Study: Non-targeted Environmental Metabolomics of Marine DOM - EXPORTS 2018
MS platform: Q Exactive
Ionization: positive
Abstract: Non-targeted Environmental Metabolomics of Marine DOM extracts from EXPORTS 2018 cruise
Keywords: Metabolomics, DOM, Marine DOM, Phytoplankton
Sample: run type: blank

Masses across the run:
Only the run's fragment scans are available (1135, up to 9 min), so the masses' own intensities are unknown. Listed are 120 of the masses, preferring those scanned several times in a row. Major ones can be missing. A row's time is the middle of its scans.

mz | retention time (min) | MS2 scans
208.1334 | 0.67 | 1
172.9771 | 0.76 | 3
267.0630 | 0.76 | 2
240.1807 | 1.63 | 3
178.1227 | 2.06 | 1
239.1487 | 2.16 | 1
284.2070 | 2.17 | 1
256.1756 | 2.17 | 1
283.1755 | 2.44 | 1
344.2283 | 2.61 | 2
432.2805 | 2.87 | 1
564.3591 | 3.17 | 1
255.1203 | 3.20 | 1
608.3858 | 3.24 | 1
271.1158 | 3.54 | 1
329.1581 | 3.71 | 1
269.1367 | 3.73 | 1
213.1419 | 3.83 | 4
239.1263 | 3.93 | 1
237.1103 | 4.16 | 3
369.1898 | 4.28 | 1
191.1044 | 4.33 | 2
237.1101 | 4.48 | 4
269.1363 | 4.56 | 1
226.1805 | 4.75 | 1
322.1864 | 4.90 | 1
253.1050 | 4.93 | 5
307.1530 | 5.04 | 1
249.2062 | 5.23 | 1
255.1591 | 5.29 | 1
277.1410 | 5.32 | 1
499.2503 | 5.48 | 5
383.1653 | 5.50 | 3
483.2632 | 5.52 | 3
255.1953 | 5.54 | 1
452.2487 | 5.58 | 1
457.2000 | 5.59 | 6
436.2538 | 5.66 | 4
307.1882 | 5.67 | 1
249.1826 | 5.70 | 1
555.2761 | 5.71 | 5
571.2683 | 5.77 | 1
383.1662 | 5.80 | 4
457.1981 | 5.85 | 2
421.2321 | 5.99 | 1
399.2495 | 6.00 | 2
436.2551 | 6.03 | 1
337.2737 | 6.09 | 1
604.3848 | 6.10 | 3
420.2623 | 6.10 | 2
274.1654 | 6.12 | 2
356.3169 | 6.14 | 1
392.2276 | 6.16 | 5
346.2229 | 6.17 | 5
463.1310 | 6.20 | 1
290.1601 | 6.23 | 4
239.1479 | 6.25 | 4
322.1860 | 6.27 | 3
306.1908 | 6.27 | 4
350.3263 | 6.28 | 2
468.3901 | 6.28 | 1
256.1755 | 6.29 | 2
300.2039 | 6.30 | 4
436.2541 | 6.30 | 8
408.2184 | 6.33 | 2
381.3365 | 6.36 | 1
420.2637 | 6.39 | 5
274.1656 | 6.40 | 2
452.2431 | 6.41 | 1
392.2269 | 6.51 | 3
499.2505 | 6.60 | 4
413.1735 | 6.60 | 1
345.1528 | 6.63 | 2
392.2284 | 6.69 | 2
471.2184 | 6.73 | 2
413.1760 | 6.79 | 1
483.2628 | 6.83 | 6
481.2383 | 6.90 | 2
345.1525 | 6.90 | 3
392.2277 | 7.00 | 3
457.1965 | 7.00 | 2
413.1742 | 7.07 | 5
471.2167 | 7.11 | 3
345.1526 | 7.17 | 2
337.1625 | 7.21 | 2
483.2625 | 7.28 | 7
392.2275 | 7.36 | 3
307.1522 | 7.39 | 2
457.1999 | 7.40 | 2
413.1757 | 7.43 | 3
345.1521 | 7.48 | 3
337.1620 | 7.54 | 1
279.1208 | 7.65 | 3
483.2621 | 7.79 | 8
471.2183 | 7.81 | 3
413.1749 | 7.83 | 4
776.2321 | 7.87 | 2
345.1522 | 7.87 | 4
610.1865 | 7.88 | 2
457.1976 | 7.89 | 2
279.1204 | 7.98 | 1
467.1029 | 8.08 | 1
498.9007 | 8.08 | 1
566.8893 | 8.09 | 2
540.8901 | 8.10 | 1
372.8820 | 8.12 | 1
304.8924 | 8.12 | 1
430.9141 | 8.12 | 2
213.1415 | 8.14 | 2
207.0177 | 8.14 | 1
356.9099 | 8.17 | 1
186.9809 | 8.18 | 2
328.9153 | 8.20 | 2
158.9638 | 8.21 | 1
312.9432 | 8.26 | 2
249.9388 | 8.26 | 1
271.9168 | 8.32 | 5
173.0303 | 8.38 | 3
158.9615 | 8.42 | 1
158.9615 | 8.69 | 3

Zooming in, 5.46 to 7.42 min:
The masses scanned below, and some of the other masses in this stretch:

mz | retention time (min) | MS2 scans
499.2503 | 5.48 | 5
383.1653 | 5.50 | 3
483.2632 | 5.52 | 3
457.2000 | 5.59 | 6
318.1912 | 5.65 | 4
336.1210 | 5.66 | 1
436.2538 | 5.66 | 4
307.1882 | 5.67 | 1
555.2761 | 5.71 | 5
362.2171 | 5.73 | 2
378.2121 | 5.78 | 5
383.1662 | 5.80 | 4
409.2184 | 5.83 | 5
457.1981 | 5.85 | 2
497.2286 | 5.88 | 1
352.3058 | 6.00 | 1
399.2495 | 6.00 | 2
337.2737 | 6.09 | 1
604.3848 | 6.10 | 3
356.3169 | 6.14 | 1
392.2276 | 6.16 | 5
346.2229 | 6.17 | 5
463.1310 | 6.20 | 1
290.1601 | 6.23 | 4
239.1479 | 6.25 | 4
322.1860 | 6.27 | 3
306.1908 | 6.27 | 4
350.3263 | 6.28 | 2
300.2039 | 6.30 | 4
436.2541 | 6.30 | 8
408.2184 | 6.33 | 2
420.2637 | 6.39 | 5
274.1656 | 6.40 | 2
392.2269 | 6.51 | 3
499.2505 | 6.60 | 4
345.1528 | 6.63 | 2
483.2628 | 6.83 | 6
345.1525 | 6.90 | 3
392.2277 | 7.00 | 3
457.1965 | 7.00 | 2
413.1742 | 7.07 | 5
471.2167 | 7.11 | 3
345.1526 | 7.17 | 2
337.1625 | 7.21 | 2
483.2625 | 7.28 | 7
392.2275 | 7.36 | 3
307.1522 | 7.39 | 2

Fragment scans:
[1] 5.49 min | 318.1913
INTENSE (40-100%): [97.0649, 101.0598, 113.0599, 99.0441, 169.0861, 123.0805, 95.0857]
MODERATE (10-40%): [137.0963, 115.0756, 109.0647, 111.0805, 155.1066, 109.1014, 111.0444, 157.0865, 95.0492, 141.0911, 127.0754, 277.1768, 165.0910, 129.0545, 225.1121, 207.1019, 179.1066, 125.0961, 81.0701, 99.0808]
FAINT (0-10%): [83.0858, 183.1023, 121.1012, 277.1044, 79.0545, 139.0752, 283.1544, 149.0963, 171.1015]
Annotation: The ion is C15H28NO6+. (p = 0.97).
Peaks: 283.1544: C15H23O5+ loss of H2O + NH3; 225.1121: C12H17O4+; 207.1019: C12H15O3+; 183.1023: C10H15O3+; 171.1015: C9H15O3+; 169.0861: C9H13O3+; 165.0910: C10H13O2+; 157.0865: C8H13O3+; 155.1066: C9H15O2+; 149.0963: C10H13O+; 141.0911: C8H13O2+; 139.0752: C8H11O2+; 137.0963: C9H13O+; 129.0545: C6H9O3+; 127.0754: C7H11O2+; 125.0961: C8H13O+; 121.1012: C9H13+; 115.0756: C6H11O2+; 113.0599: C6H9O2+; 111.0805: C7H11O+; 111.0444: C6H7O2+; 109.1014: C8H13+; 109.0647: C7H9O+; 101.0598: C5H9O2+; 99.0808: C6H11O+; 99.0441: C5H7O2+; 97.0649: C6H9O+; 95.0857: C7H11+; 95.0492: C6H7O+; 83.0858: C6H11+; 81.0701: C6H9+; 79.0545: C6H7+

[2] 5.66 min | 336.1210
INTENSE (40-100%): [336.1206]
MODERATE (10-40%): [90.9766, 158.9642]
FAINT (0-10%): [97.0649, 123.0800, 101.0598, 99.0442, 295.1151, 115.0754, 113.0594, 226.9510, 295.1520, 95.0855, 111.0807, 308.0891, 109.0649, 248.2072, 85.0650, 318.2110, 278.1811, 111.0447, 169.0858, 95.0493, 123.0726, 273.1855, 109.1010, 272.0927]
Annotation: Neutral losses: C2H4 to 308.0891. Small ions: 115.0754 C6H11O2+, 113.0594 C6H9O2+, 111.0807 C7H11O+, 111.0447 C6H7O2+, 109.1010 C8H13+, 109.0649 C7H9O+, 101.0598 C5H9O2+, 99.0442 C5H7O2+, 97.0649 C6H9O+, 95.0855 C7H11+, 95.0493 C6H7O+, 85.0650 C5H9O+. No confident formula. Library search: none.

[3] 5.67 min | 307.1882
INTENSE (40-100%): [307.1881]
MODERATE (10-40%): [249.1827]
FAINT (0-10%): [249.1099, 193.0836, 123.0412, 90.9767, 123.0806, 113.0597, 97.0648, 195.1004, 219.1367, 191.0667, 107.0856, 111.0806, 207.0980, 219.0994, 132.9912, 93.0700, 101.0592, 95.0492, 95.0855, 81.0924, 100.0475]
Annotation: Ion C16H28NaO4+, likely [M+Na]+ of C16H28O4; structure open. Another ion of the same compound would help confirm this. (p = 0.91).
Peaks: 307.1881: C16H28NaO4+ (precursor); 249.1827: C14H26NaO2+ loss of C2H2O2; 249.1099: C12H18NaO4+ loss of C4H10; 219.0994: C11H16NaO3+ loss of C5H12O; 113.0597: C6H9O2+; 111.0806: C7H11O+; 107.0856: C8H11+; 101.0592: C5H9O2+; 97.0648: C6H9O+; 95.0855: C7H11+; 95.0492: C6H7O+; 93.0700: C7H9+

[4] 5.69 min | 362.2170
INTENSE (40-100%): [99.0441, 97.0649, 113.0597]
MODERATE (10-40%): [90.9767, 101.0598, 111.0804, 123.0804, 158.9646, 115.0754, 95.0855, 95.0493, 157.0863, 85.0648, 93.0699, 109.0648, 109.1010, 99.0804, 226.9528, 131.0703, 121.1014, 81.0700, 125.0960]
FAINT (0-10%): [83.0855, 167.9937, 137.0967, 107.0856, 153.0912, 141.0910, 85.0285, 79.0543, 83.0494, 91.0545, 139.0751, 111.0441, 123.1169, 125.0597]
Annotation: Ion C17H32NO7+, likely [M+NH4]+ of C17H28O7; structure open. (p = 0.93).
Peaks: 157.0863: C8H13O3+; 153.0912: C9H13O2+; 141.0910: C8H13O2+; 139.0751: C8H11O2+; 137.0967: C9H13O+; 131.0703: C6H11O3+; 125.0960: C8H13O+; 125.0597: C7H9O2+; 123.1169: C9H15+; 121.1014: C9H13+; 115.0754: C6H11O2+; 113.0597: C6H9O2+; 111.0804: C7H11O+; 111.0441: C6H7O2+; 109.1010: C8H13+; 109.0648: C7H9O+; 107.0856: C8H11+; 101.0598: C5H9O2+; 99.0804: C6H11O+; 99.0441: C5H7O2+; 97.0649: C6H9O+; 95.0855: C7H11+; 95.0493: C6H7O+; 93.0699: C7H9+; 91.0545: C7H7+; 85.0648: C5H9O+; 85.0285: C4H5O2+; 83.0855: C6H11+; 83.0494: C5H7O+; 81.0700: C6H9+; 79.0543: C6H7+

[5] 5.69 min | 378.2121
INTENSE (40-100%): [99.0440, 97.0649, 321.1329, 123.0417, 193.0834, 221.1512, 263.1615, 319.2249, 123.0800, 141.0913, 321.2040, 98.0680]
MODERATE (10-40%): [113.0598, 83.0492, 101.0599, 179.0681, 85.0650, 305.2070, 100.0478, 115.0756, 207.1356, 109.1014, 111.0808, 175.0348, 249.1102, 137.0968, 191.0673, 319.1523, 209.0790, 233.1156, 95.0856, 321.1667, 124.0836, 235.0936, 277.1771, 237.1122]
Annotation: Best ion formula, uncertain: C17H32NO8+. Some main peaks are unassigned, so the spectrum may be mixed.

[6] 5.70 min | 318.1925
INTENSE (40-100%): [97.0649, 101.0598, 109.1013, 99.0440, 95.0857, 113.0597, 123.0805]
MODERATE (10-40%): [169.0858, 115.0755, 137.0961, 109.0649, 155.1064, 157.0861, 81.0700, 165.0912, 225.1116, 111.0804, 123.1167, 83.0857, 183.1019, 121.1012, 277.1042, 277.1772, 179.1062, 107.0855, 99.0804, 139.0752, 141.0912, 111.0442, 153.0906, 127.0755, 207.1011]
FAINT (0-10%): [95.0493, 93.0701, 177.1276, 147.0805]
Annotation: Ion C15H28NO6+, likely [M+NH4]+ of C15H24O6; structure open. (p = 0.93).
Peaks: 225.1116: C12H17O4+; 207.1011: C12H15O3+; 183.1019: C10H15O3+; 177.1276: C12H17O+; 169.0858: C9H13O3+; 165.0912: C10H13O2+; 157.0861: C8H13O3+; 155.1064: C9H15O2+; 153.0906: C9H13O2+; 147.0805: C10H11O+; 141.0912: C8H13O2+; 139.0752: C8H11O2+; 137.0961: C9H13O+; 127.0755: C7H11O2+; 123.1167: C9H15+; 121.1012: C9H13+; 115.0755: C6H11O2+; 113.0597: C6H9O2+; 111.0804: C7H11O+; 111.0442: C6H7O2+; 109.1013: C8H13+; 109.0649: C7H9O+; 107.0855: C8H11+; 101.0598: C5H9O2+; 99.0804: C6H11O+; 99.0440: C5H7O2+; 97.0649: C6H9O+; 95.0857: C7H11+; 95.0493: C6H7O+; 93.0701: C7H9+; 83.0857: C6H11+; 81.0700: C6H9+

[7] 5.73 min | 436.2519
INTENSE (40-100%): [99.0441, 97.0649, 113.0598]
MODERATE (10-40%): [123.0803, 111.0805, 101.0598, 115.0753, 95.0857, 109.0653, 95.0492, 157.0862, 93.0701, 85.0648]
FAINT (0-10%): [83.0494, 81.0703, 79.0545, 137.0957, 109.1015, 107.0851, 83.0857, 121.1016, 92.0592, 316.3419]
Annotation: Best formula C24H37NO4S as [M+H]+; not identified further.
Peaks: 157.0862: C8H13O3+; 137.0957: C9H13O+; 121.1016: C9H13+; 115.0753: C6H11O2+; 113.0598: C6H9O2+; 111.0805: C7H11O+; 109.1015: C8H13+; 109.0653: C7H9O+; 107.0851: C8H11+; 101.0598: C5H9O2+; 99.0441: C5H7O2+; 97.0649: C6H9O+; 95.0857: C7H11+; 95.0492: C6H7O+; 93.0701: C7H9+; 85.0648: C5H9O+; 83.0857: C6H11+; 83.0494: C5H7O+; 81.0703: C6H9+; 79.0545: C6H7+

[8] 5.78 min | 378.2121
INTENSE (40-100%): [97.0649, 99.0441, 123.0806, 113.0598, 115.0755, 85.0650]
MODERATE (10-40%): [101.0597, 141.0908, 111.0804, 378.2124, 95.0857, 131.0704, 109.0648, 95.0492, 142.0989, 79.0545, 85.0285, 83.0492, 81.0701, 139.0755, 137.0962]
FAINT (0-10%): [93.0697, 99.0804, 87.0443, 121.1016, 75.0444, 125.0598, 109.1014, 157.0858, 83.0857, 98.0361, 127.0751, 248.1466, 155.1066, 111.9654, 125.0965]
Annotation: The ion is C17H32NO8+. (p = 0.95).
Peaks: 378.2124: C17H32NO8+ (precursor); 157.0858: C8H13O3+; 155.1066: C9H15O2+; 141.0908: C8H13O2+; 139.0755: C8H11O2+; 137.0962: C9H13O+; 131.0704: C6H11O3+; 127.0751: C7H11O2+; 125.0598: C7H9O2+; 121.1016: C9H13+; 115.0755: C6H11O2+; 113.0598: C6H9O2+; 111.0804: C7H11O+; 109.1014: C8H13+; 109.0648: C7H9O+; 101.0597: C5H9O2+; 99.0804: C6H11O+; 99.0441: C5H7O2+; 97.0649: C6H9O+; 95.0857: C7H11+; 95.0492: C6H7O+; 93.0697: C7H9+; 87.0443: C4H7O2+; 85.0650: C5H9O+; 85.0285: C4H5O2+; 83.0857: C6H11+; 83.0492: C5H7O+; 81.0701: C6H9+; 79.0545: C6H7+; 75.0444: C3H7O2+
Possible structures for C17H28O8 [M+NH4]+ (probability): C(OCC(COCC1CO1)(COCC1CO1)COCC1CO1)C1CO1, p=0.25; other, p=0.75

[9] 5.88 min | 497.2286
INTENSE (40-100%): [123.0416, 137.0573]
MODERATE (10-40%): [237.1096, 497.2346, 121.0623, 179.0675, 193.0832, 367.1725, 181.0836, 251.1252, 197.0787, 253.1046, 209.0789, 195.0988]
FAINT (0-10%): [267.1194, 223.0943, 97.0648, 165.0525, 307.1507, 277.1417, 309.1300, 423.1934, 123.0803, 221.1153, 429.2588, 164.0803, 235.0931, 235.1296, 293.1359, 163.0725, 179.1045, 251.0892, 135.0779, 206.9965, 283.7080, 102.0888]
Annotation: Small ions: 97.0648 C6H9O+. No confident formula. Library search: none.

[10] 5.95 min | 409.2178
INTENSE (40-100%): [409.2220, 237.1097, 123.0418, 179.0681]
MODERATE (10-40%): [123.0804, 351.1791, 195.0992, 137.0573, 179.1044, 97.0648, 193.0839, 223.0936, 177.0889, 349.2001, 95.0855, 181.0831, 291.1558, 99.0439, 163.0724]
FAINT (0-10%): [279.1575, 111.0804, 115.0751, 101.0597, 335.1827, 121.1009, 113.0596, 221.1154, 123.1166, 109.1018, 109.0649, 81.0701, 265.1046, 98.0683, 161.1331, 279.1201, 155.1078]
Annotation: Ion C20H34NaO7+, likely [M+Na]+ of C20H34O7; structure open. (p = 0.85).
Peaks: 409.2220: C20H34NaO7+ (precursor); 351.1791: C17H28NaO6+ loss of C3H6O; 349.2001: C20H29O5+; 335.1827: C17H28NaO5+ loss of C3H6O2; 279.1575: C14H24NaO4+; 279.1201: C13H20NaO5+; 265.1046: C12H18NaO5+; 223.0936: C10H16NaO4+; 221.1154: C11H18NaO3+; 179.1044: C9H16NaO2+; 177.0889: C9H14NaO2+; 163.0724: C8H12NaO2+; 161.1331: C12H17+; 123.1166: C9H15+; 121.1009: C9H13+; 115.0751: C6H11O2+; 113.0596: C6H9O2+; 111.0804: C7H11O+; 109.1018: C8H13+; 109.0649: C7H9O+; 101.0597: C5H9O2+; 99.0439: C5H7O2+; 97.0648: C6H9O+; 95.0855: C7H11+; 81.0701: C6H9+

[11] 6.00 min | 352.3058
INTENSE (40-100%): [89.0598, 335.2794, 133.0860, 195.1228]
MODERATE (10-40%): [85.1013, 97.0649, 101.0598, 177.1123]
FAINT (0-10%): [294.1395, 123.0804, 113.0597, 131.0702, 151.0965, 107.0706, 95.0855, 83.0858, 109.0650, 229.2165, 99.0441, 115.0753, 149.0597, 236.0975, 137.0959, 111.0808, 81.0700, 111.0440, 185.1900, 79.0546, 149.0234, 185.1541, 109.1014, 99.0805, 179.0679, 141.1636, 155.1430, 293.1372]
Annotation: Ion C18H42NO5+, likely [M+NH4]+ of C18H38O5; structure open. (p = 0.95).
Peaks: 335.2794: C18H39O5+ loss of NH3; 195.1228: C8H19O5+; 151.0965: C6H15O4+; 131.0702: C6H11O3+; 115.0753: C6H11O2+; 113.0597: C6H9O2+; 109.0650: C7H9O+; 107.0706: C4H11O3+; 101.0598: C5H9O2+; 99.0441: C5H7O2+; 97.0649: C6H9O+; 95.0855: C7H11+; 85.1013: C6H13+; 83.0858: C6H11+
Possible structures for C18H38O5 [M+NH4]+ (probability): 2-[2-[2-(2-decoxyethoxy)ethoxy]ethoxy]ethanol, CCCCCCCCCCOCCOCCOCCOCCO, p=0.37; 2-[2-[2-[2-(8-methylnonoxy)ethoxy]ethoxy]ethoxy]ethanol, CC(C)CCCCCCCOCCOCCOCCOCCO, p=0.05; other, p=0.58

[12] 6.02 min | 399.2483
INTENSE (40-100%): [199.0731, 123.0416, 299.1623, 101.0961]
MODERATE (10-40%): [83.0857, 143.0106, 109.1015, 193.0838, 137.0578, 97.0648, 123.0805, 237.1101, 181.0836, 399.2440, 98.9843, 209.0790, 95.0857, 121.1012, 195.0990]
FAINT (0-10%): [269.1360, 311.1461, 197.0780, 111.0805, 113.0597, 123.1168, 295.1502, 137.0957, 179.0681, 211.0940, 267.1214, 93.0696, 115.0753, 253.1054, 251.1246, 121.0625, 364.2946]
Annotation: Small ions: 123.1168 C9H15+, 121.1012 C9H13+, 115.0753 C6H11O2+, 113.0597 C6H9O2+, 111.0805 C7H11O+, 109.1015 C8H13+, 101.0961 C6H13O+, 97.0648 C6H9O+, 95.0857 C7H11+, 93.0696 C7H9+, 83.0857 C6H11+. No confident formula. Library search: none.

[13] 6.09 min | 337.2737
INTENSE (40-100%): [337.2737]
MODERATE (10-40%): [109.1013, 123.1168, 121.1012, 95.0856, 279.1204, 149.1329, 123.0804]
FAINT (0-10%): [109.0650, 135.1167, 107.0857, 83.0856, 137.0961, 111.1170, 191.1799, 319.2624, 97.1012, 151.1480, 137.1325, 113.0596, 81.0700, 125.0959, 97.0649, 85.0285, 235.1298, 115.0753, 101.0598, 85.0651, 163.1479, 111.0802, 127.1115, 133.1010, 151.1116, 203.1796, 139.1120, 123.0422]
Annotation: The ion is C21H37O3+. (p = 0.98).
Peaks: 337.2737: C21H37O3+ (precursor); 319.2624: C21H35O2+ loss of H2O; 203.1796: C15H23+; 191.1799: C14H23+; 163.1479: C12H19+; 151.1480: C11H19+; 151.1116: C10H15O+; 149.1329: C11H17+; 139.1120: C9H15O+; 137.1325: C10H17+; 137.0961: C9H13O+; 135.1167: C10H15+; 133.1010: C10H13+; 127.1115: C8H15O+; 125.0959: C8H13O+; 123.1168: C9H15+; 121.1012: C9H13+; 115.0753: C6H11O2+; 113.0596: C6H9O2+; 111.1170: C8H15+; 111.0802: C7H11O+; 109.1013: C8H13+; 109.0650: C7H9O+; 107.0857: C8H11+; 101.0598: C5H9O2+; 97.1012: C7H13+; 97.0649: C6H9O+; 95.0856: C7H11+; 85.0651: C5H9O+; 85.0285: C4H5O2+; 83.0856: C6H11+; 81.0700: C6H9+

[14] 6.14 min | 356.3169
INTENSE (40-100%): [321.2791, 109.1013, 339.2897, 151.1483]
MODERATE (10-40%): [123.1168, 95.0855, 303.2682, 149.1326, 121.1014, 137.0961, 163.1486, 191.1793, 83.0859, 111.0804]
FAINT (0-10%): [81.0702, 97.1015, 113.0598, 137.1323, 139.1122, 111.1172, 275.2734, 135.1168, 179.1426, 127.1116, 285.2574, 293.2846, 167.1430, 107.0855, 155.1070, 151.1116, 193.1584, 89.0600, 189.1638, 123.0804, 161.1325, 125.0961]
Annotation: Ion C21H42NO3+, likely [M+NH4]+ of C21H38O3; structure open. (p = 0.98).
Peaks: 339.2897: C21H39O3+ loss of NH3; 321.2791: C21H37O2+ loss of H2O + NH3; 303.2682: C21H35O+ loss of 2 H2O + NH3; 293.2846: C20H37O+ loss of CH5NO2; 285.2574: C21H33+; 275.2734: C20H35+; 193.1584: C13H21O+; 191.1793: C14H23+; 189.1638: C14H21+; 179.1426: C12H19O+; 167.1430: C11H19O+; 163.1486: C12H19+; 161.1325: C12H17+; 155.1070: C9H15O2+; 151.1483: C11H19+; 151.1116: C10H15O+; 149.1326: C11H17+; 139.1122: C9H15O+; 137.1323: C10H17+; 137.0961: C9H13O+; 135.1168: C10H15+; 127.1116: C8H15O+; 123.1168: C9H15+; 121.1014: C9H13+; 113.0598: C6H9O2+; 111.1172: C8H15+; 111.0804: C7H11O+; 109.1013: C8H13+; 107.0855: C8H11+; 97.1015: C7H13+; 95.0855: C7H11+; 83.0859: C6H11+; 81.0702: C6H9+

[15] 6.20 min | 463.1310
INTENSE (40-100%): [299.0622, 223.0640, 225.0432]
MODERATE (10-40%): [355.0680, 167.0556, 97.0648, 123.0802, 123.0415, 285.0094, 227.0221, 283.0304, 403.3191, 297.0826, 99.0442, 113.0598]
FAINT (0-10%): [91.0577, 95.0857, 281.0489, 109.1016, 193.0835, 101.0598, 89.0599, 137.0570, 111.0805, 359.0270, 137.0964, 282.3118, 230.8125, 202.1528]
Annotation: Likely siloxane background ion. (p = 0.97)

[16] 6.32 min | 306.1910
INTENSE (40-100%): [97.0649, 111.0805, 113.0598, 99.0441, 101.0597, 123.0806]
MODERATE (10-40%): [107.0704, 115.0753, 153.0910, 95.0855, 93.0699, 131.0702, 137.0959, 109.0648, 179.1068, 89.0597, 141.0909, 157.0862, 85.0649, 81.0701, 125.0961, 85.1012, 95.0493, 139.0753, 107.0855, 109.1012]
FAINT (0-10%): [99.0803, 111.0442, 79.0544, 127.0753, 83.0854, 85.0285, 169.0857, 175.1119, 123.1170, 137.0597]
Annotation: Best ion formula, uncertain: C14H28NO6+. (p = 0.83).
Peaks: 179.1068: C11H15O2+; 175.1119: C12H15O+; 157.0862: C8H13O3+; 153.0910: C9H13O2+; 141.0909: C8H13O2+; 139.0753: C8H11O2+; 137.0959: C9H13O+; 131.0702: C6H11O3+; 127.0753: C7H11O2+; 125.0961: C8H13O+; 123.1170: C9H15+; 115.0753: C6H11O2+; 113.0598: C6H9O2+; 111.0805: C7H11O+; 111.0442: C6H7O2+; 109.1012: C8H13+; 109.0648: C7H9O+; 107.0855: C8H11+; 107.0704: C4H11O3+; 101.0597: C5H9O2+; 99.0803: C6H11O+; 99.0441: C5H7O2+; 97.0649: C6H9O+; 95.0855: C7H11+; 95.0493: C6H7O+; 93.0699: C7H9+; 89.0597: C4H9O2+; 85.1012: C6H13+; 85.0649: C5H9O+; 85.0285: C4H5O2+; 83.0854: C6H11+; 81.0701: C6H9+; 79.0544: C6H7+

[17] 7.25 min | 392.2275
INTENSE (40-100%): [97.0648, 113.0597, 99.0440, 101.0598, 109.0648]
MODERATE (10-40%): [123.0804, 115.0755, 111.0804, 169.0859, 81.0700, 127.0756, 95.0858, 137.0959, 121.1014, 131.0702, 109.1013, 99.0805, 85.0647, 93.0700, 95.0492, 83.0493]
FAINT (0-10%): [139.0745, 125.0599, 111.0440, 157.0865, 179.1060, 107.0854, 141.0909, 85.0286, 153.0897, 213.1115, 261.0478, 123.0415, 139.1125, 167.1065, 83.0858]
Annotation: Ion C18H34NO8+, likely [M+NH4]+ of C18H30O8; structure open. (p = 0.94).
Peaks: 213.1115: C11H17O4+; 179.1060: C11H15O2+; 169.0859: C9H13O3+; 167.1065: C10H15O2+; 157.0865: C8H13O3+; 141.0909: C8H13O2+; 139.1125: C9H15O+; 139.0745: C8H11O2+; 137.0959: C9H13O+; 131.0702: C6H11O3+; 127.0756: C7H11O2+; 125.0599: C7H9O2+; 121.1014: C9H13+; 115.0755: C6H11O2+; 113.0597: C6H9O2+; 111.0804: C7H11O+; 111.0440: C6H7O2+; 109.1013: C8H13+; 109.0648: C7H9O+; 107.0854: C8H11+; 101.0598: C5H9O2+; 99.0805: C6H11O+; 99.0440: C5H7O2+; 97.0648: C6H9O+; 95.0858: C7H11+; 95.0492: C6H7O+; 93.0700: C7H9+; 85.0647: C5H9O+; 85.0286: C4H5O2+; 83.0858: C6H11+; 83.0493: C5H7O+; 81.0700: C6H9+
Possible structures for C18H30O8 [M+NH4]+ (probability): CC(OCC1CO1)C(OCC1CO1)C(OCC1CO1)C(C)OCC1CO1, p=0.07; C(OCC(COCC1CO1)C(COCC1CO1)COCC1CO1)C1CO1, p=0.04; other, p=0.89

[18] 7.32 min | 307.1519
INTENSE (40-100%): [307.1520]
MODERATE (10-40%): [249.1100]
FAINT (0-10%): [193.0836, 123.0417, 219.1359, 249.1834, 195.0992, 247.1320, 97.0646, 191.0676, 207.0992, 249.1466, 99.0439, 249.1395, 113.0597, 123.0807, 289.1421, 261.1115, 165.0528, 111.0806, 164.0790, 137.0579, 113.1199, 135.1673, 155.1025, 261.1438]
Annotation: Ion C15H24NaO5+, likely [M+Na]+ of C15H24O5; structure open. (p = 0.90).
Peaks: 307.1520: C15H24NaO5+ (precursor); 289.1421: C15H22NaO4+ loss of H2O; 249.1466: C13H22NaO3+ loss of C2H2O2; 249.1100: C12H18NaO4+ loss of C3H6O; 219.1359: C12H20NaO2+ loss of C3H4O3; 207.0992: C10H16NaO3+; 191.0676: C9H12NaO3+; 113.0597: C6H9O2+; 99.0439: C5H7O2+; 97.0646: C6H9O+

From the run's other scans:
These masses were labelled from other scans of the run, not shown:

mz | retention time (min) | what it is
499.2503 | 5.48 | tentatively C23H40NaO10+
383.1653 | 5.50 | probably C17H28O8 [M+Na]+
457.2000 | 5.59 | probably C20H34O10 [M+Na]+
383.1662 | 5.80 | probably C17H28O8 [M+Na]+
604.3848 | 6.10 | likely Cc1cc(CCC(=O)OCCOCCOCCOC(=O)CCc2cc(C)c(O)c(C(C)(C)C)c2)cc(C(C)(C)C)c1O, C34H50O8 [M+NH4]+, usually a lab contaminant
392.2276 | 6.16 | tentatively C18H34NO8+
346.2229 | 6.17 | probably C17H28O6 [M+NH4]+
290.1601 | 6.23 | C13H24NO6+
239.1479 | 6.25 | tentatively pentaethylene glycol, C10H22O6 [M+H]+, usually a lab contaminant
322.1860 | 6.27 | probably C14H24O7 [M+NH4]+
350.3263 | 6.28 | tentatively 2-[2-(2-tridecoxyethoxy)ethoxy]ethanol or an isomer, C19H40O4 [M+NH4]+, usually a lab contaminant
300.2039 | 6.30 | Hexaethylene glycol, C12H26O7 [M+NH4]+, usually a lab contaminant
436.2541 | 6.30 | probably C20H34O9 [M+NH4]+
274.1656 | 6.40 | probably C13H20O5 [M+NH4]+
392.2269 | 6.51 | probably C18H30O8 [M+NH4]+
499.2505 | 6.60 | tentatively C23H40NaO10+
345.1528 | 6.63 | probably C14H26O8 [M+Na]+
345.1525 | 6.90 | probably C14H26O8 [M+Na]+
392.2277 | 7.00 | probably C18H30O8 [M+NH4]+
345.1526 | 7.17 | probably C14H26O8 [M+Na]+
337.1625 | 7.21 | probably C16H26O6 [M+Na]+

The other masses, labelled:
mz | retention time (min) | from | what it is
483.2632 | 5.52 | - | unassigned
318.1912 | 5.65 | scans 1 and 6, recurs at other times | probably C15H24O6 [M+NH4]+ (perhaps background, or a peak's tail)
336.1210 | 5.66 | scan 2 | unassigned
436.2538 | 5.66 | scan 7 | probably C24H37NO4S [M+H]+
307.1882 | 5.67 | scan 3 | probably C16H28O4 [M+Na]+
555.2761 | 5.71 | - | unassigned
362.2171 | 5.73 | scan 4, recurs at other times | probably C17H28O7 [M+NH4]+ (perhaps background, or a peak's tail)
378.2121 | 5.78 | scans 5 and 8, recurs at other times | tentatively C17H32NO8+ (the spectrum may be mixed) (perhaps background, or a peak's tail)
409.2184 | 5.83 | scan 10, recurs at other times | probably C20H34O7 [M+Na]+ (perhaps background, or a peak's tail)
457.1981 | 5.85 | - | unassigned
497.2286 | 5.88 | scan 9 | unassigned
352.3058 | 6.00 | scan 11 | probably C18H38O5 [M+NH4]+
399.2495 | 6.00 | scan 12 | unassigned
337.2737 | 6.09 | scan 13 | C21H37O3+
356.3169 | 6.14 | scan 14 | probably C21H38O3 [M+NH4]+
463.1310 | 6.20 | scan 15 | probably a siloxane background ion
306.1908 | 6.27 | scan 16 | tentatively C14H28NO6+
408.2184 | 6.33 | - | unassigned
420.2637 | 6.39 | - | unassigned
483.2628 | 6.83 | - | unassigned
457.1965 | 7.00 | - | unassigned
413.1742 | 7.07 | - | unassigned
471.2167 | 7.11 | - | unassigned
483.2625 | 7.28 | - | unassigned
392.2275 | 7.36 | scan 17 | probably C18H30O8 [M+NH4]+
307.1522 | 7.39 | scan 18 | probably C15H24O5 [M+Na]+